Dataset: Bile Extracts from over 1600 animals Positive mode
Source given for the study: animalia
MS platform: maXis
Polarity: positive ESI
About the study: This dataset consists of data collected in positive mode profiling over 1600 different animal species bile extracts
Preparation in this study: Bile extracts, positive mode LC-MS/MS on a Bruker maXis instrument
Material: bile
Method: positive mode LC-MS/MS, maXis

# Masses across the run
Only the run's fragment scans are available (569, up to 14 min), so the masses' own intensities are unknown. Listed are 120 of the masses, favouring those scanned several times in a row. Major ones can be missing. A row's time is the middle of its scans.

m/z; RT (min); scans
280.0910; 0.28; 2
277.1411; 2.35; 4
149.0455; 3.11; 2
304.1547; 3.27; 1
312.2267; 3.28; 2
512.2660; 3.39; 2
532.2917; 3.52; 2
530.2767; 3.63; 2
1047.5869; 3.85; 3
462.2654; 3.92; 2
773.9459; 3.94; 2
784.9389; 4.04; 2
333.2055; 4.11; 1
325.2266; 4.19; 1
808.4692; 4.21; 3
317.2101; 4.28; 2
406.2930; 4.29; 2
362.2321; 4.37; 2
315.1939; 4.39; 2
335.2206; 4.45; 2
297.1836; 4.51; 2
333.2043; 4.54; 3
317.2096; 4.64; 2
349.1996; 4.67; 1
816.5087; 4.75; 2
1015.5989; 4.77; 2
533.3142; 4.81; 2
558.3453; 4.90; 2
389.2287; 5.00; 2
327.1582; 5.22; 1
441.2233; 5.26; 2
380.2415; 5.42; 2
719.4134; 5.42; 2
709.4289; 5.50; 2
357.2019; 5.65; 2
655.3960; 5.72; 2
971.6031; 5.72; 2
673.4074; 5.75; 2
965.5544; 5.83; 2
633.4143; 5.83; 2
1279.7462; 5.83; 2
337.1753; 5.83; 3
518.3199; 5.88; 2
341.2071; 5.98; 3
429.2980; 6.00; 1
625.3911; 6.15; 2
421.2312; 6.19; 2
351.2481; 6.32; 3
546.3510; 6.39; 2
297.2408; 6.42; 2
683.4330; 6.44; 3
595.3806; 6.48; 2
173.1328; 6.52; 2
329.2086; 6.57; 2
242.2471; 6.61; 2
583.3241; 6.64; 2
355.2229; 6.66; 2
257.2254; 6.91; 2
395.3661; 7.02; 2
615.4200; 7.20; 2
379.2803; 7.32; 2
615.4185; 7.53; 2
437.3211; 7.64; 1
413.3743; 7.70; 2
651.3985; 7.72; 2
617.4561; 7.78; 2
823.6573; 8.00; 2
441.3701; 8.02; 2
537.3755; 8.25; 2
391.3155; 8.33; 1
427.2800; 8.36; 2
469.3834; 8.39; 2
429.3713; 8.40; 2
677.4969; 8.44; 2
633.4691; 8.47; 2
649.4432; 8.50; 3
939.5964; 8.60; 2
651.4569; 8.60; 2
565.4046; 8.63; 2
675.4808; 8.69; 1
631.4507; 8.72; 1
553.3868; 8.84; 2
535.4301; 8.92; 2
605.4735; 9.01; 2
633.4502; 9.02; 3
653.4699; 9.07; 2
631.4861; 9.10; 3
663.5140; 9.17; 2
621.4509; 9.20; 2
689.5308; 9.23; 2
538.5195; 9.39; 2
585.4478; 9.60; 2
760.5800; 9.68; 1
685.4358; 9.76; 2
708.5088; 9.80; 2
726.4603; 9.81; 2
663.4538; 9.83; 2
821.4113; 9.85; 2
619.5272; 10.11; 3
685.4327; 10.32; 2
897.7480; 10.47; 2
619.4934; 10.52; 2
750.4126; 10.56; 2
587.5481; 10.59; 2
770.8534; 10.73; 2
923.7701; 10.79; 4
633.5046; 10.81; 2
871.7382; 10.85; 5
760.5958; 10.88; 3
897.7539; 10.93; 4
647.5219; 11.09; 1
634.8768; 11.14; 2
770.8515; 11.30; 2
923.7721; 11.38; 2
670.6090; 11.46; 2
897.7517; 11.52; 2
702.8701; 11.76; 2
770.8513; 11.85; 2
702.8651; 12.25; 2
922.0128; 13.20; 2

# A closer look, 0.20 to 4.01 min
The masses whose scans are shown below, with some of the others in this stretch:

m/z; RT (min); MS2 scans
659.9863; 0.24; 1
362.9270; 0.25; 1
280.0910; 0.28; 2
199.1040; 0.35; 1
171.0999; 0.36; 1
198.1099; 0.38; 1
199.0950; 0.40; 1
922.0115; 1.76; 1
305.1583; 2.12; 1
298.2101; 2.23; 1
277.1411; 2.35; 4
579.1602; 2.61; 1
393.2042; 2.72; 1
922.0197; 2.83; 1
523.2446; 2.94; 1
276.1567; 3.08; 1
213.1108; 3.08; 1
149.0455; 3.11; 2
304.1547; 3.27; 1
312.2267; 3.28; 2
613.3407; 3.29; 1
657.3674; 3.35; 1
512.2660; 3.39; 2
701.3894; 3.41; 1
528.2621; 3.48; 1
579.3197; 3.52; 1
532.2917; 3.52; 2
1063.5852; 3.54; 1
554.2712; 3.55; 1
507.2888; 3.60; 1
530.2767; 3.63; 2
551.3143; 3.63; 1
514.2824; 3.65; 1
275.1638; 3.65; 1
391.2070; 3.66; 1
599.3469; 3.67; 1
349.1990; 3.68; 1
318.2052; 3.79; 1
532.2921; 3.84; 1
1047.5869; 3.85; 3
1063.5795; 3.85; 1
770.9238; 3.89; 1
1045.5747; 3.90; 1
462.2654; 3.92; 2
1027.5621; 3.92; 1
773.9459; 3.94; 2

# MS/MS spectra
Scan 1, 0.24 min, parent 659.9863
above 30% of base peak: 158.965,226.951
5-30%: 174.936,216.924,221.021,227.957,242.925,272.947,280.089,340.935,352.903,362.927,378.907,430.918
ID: Likely inorganic or metal-containing ion. This scan alone may not settle the call. Estimated probability 0.78.

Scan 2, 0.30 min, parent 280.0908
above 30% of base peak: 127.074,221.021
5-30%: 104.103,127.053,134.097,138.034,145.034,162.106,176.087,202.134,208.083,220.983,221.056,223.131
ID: Tentative composition C8H20NNaO6P+. This scan alone may not settle the call.

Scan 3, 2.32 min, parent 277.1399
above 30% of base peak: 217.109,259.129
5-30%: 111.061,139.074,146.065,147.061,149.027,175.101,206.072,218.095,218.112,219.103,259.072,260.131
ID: Mass differences fit H2O to 259.129. Candidate ion formulas, none certain: C12H25N2OS2+ 0.10.

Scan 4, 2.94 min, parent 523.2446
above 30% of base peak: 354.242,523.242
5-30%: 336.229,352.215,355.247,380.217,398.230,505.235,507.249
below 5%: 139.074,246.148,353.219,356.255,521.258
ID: Candidate ion formulas, none certain: C27H40O8P+ 0.52. The first would be C27H39O8P as [M+H]+. Assuming C27H40O8P+: fragments: 505.235 C27H38O7P+, 139.074 C8H11O2+.

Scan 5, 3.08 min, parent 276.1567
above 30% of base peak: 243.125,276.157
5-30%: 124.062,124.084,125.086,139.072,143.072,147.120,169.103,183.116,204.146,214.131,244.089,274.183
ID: Unknown.

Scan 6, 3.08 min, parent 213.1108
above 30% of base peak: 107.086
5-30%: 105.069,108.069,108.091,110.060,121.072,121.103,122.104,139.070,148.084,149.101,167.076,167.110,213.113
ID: Tentative composition C11H17O4+. Estimated probability 0.56.
Assigned peaks:
  213.113: C11H17O4+ (precursor)
  107.086: C8H11+ (C3H6O4 lost)
  105.069: C8H9+ (C3H8O4 lost)

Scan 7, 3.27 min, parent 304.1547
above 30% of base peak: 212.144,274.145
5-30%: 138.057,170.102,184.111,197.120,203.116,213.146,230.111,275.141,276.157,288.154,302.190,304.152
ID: Tentative composition C17H22NO4+. Estimated probability 0.61.
Assigned peaks:
  304.152: C17H22NO4+ (precursor)
  274.145: C16H20NO3+ (CH2O lost)
  212.144: C15H18N+ (C2H4O4 lost)
  197.120: C14H15N+•

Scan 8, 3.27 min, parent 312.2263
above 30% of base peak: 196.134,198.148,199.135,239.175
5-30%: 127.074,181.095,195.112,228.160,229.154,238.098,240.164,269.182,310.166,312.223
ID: Candidate ion formulas, none certain: C16H30N3O3+ 0.29.

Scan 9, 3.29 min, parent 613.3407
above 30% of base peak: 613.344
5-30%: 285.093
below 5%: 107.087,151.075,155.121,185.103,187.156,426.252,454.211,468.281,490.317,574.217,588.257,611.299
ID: Tentative composition C26H54NaO14+. This ion alone may not settle the call.

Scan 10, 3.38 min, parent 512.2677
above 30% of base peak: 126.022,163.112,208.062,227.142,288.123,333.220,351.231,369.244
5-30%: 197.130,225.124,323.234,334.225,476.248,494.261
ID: Composition C26H42NO7S+; not identified further. Estimated probability 0.99. Class: Steroids and steroid derivatives.
Assigned peaks:
  476.248: C26H38NO5S+ (2 H2O lost)
  351.231: C24H31O2+
  333.220: C24H29O+
  288.123: C16H18NO4+
  227.142: C16H19O+
  163.112: C11H15O+
  126.022: C2H8NO3S+

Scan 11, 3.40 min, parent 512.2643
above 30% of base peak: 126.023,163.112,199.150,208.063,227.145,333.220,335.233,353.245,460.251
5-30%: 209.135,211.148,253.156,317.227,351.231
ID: Tentative composition C26H42NO7S+. Estimated probability 0.89. Class: Steroids and steroid derivatives.
Assigned peaks:
  353.245: C24H33O2+
  351.231: C24H31O2+
  333.220: C24H29O+
  227.145: C13H23OS+
  211.148: C16H19+
  209.135: C13H21S+
  208.063: C7H14NO4S+
  163.112: C11H15O+
  126.023: C2H8NO3S+

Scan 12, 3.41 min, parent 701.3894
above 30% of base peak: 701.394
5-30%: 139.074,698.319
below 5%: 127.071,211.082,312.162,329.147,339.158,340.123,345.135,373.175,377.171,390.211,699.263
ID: Tentative composition C30H62NaO16+. This ion alone may not settle the call.

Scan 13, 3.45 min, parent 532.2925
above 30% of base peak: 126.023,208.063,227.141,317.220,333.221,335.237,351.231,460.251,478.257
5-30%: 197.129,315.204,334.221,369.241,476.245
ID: C26H46NO8S+; most likely C26H45NO8S as [M+H]+. No structure assigned. Estimated probability 0.80. Class: Steroids and steroid derivatives.
Assigned peaks:
  460.251: C26H38NO4S+
  369.241: C24H33O3+
  351.231: C24H31O2+
  335.237: C24H31O+
  333.221: C24H29O+
  208.063: C7H14NO4S+
  126.023: C2H8NO3S+
Chance of each structure for C26H45NO8S [M+H]+:
  0.23 CC(CCC(=O)NCCS(=O)(=O)O)C1CCC2C3C(O)CC4C(O)C(O)CCC4(C)C3CC(O)C12C
  0.09 CC(CCC(=O)NCCS(=O)(=O)O)C1CCC2(O)C3C(O)CC4CC(O)CC(O)C4(C)C3CCC12C
  0.68 other

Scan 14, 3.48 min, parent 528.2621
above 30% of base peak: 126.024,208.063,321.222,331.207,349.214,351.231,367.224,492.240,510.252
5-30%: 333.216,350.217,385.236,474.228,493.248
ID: Tentative composition C26H42NO8S+. Estimated probability 0.82. Class: Steroids and steroid derivatives.
Assigned peaks:
  510.252: C26H40NO7S+ (H2O lost)
  493.248: C26H39NO6S+•
  492.240: C26H38NO6S+ (2 H2O lost)
  385.236: C24H33O4+
  367.224: C24H31O3+
  351.231: C24H31O2+
  349.214: C24H29O2+
  208.063: C7H14NO4S+

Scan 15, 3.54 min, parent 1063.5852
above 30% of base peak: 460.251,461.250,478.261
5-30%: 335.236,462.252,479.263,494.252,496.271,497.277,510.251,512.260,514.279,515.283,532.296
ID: C52H91N2O16S2+; most likely C26H45NO8S as [2M+H]+. No structure assigned. Estimated probability 0.89. Class: Steroids and steroid derivatives. This ion alone may not settle the call.

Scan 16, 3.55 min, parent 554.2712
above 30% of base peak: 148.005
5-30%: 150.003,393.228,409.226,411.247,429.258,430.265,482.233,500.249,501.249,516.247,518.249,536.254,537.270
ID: Comes out with scan 13, and the two masses fit one molecule, C26H45NO8S, as [M+H]+ there and [M+Na]+ here. That would make the ion C26H45NNaO8S+.
Assigned peaks:
  537.270: C26H44NNaO7S+•
  430.265: C22H40NO5S+ (C4H5NaO3 lost)
  429.258: C24H38NaO5+ (C2H7NO3S lost)
  409.226: C19H37O7S+ (C7H8NNaO lost)
  150.003: C3H4NO6+
  148.005: C2H7NNaO3S+

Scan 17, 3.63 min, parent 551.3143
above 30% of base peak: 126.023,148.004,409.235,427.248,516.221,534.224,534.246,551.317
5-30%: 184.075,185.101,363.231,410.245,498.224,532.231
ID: Tentative composition C29H47N2O6S+. This scan alone may not settle the call. Estimated probability 0.71.
Assigned peaks:
  551.317: C29H47N2O6S+ (precursor)
  427.248: C26H35O5+
  363.231: C17H35N2O4S+ (C12H12O2 lost)
  184.075: C12H10NO+
  126.023: C2H8NO3S+

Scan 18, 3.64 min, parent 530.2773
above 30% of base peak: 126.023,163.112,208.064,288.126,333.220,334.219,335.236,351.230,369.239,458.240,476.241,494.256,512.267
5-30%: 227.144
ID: C26H44NO8S+; most likely C26H43NO8S as [M+H]+. No structure assigned. Estimated probability 0.93. Class: Steroids and steroid derivatives.
Assigned peaks:
  512.267: C26H42NO7S+ (H2O lost)
  494.256: C26H40NO6S+ (2 H2O lost)
  476.241: C23H40O8S+•
  351.230: C24H31O2+
  335.236: C24H31O+
  334.219: C20H32NOS+ (C6H12O7 lost)
  333.220: C24H29O+
  288.126: C13H22NO4S+
  227.144: C16H19O+
  208.064: C7H14NO4S+
  163.112: C11H15O+
  126.023: C2H8NO3S+
Chance of each structure for C26H43NO8S [M+H]+:
  0.10 CC(C=CC(=O)NCCS(=O)(=O)O)C1CCC2C3C(O)C(O)C4CC(O)CCC4(C)C3CC(O)C12C
  0.90 other

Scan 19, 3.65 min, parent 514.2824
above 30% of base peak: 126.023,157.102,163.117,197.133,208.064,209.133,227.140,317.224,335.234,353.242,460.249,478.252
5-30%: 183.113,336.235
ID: C26H44NO7S+; most likely C26H43NO7S as [M+H]+. No structure assigned. Estimated probability 0.89. Class: Steroids and steroid derivatives.
Assigned peaks:
  460.249: C26H38NO4S+ (3 H2O lost)
  209.133: C16H17+
  208.064: C7H14NO4S+
  197.133: C15H17+
  157.102: C12H13+
  126.023: C2H8NO3S+
Chance of each structure for C26H43NO7S [M+H]+:
  0.49 7-oxo-taurodeoxycholate, CC(CCC(=O)NCCS(=O)(=O)O)C1CCC2C3C(=O)CC4CC(O)CCC4(C)C3CC(O)C12C
  0.03 CC(CCC(=O)NCCS(=O)(=O)O)C1CCC23C4C(CC(O)C12C)C1(C)CCC(O)CC1CC43O
  0.48 other

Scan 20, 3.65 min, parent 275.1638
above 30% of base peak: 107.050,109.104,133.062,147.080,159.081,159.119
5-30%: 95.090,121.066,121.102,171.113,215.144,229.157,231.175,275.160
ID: Composition C17H23O3+; not identified further.

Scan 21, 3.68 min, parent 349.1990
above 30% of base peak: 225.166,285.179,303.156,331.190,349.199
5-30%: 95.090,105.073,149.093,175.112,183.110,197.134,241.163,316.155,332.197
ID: C20H29O5+; most likely C20H28O5 as [M+H]+. No structure assigned. Much of the strong signal is not assigned to this ion.

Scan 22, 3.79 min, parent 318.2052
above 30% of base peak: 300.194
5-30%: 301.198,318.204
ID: Precursor ion composition C19H28NO3+; no structure assigned.
Assigned peaks:
  318.204: C19H28NO3+ (precursor)
  300.194: C19H26NO2+ (H2O lost)

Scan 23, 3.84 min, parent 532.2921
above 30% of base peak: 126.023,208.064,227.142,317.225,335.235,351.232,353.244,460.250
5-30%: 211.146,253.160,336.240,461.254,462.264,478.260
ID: C26H46NO8S+; most likely C26H45NO8S as [M+H]+. No structure assigned. Estimated probability 0.96. Class: Steroids and steroid derivatives.
Assigned peaks:
  460.250: C26H38NO4S+
  351.232: C24H31O2+
  335.235: C24H31O+
  317.225: C24H29+
  253.160: C18H21O+
  227.142: C16H19O+
  208.064: C7H14NO4S+
  126.023: C2H8NO3S+
Chance of each structure for C26H45NO8S [M+H]+:
  0.04 CC(CCC(=O)NCCS(=O)(=O)O)C1CCC2(O)C3C(O)CC4CC(O)CC(O)C4(C)C3CCC12C
  0.03 CC(CCC(=O)NCCS(=O)(=O)O)C1CCC2C3C(O)C(O)C4CC(O)CCC4(C)C3CC(O)C12C (in silico)
  0.03 CC(CCC(=O)NCCS(=O)(=O)O)C1CCC2C3C(O)CC4CC(O)CC(O)C4(C)C3CC(O)C12C (in silico)
  0.90 other

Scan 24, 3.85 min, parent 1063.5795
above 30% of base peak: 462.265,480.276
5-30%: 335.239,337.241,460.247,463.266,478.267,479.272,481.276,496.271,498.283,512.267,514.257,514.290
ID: C52H91N2O16S2+; most likely C26H45NO8S as [2M+H]+. No structure assigned. This ion alone may not settle the call. Estimated probability 0.79.
Assigned peaks:
  460.247: C29H34NO4+
  337.241: C17H37O4S+

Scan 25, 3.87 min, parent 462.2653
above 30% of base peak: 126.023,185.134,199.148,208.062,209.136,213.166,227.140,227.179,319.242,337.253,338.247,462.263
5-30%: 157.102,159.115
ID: Tentative composition C26H40NO4S+. Estimated probability 0.64.
Assigned peaks:
  338.247: C23H32NO+ (C3H8O3S lost)
  337.253: C24H33O+ (C2H7NO3S lost)
  319.242: C24H31+
  227.179: C17H23+
  213.166: C13H25S+
  209.136: C13H21S+
  199.148: C15H19+

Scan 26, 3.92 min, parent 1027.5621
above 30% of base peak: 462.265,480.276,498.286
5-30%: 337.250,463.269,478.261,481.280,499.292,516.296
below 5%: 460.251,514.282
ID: Tentative composition C52H87N2O14S2+. Estimated probability 0.62. Class: Steroids and steroid derivatives.

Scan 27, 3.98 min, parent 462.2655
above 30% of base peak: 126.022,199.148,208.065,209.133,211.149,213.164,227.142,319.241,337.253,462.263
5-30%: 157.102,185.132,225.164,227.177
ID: Tentative composition C26H40NO4S+. Estimated probability 0.64.
Assigned peaks:
  462.263: C26H40NO4S+ (precursor)
  337.253: C24H33O+ (C2H7NO3S lost)
  319.241: C24H31+
  227.142: C16H19O+
  225.164: C17H21+
  213.164: C16H21+
  211.149: C16H19+
  209.133: C16H17+
  208.065: C7H14NO4S+
  199.148: C15H19+
  185.132: C14H17+
  157.102: C12H13+
  126.022: C2H8NO3S+

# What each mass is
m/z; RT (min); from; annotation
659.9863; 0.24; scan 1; probably an inorganic or metal-containing ion
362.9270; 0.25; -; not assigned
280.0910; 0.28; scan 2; tentatively C8H20NNaO6P+
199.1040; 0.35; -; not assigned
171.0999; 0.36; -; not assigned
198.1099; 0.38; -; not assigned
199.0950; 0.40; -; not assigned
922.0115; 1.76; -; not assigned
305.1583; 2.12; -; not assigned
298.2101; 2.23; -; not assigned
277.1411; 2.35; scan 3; not assigned
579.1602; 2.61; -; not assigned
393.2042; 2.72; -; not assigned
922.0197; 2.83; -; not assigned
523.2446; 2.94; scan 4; not assigned
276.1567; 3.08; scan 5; not assigned
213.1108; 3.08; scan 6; tentatively C11H17O4+
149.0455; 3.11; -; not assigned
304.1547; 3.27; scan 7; tentatively C17H22NO4+
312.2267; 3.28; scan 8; not assigned
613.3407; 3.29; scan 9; tentatively C26H54NaO14+
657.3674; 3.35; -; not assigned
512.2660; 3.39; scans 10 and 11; C26H42NO7S+
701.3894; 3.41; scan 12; tentatively C30H62NaO16+
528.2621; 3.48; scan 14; tentatively C26H42NO8S+
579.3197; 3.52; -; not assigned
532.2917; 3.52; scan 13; probably C26H45NO8S [M+H]+
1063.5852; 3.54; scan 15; probably C26H45NO8S [2M+H]+
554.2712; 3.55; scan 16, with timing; probably [M+Na]+ of the molecule that gives 532.2917 (C26H45NO8S)
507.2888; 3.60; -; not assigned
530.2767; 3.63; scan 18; probably C26H43NO8S [M+H]+
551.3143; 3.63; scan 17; tentatively C29H47N2O6S+
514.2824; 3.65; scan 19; probably C26H43NO7S [M+H]+
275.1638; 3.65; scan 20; probably C17H23O3+
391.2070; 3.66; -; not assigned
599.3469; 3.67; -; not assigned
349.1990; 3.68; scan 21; probably C20H28O5 [M+H]+ (the spectrum may be mixed)
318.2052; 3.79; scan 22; C19H28NO3+
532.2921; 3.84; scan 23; probably C26H45NO8S [M+H]+
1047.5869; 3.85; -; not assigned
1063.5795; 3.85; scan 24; probably C26H45NO8S [2M+H]+
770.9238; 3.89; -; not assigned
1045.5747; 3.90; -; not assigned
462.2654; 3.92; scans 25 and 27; tentatively C26H40NO4S+
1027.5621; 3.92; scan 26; tentatively C52H87N2O14S2+
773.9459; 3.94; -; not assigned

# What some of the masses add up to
- At 3.52 min, 2 masses probably come from one molecule, C26H45NO8S: 532.2917 [M+H]+ and 554.2712 [M+Na]+.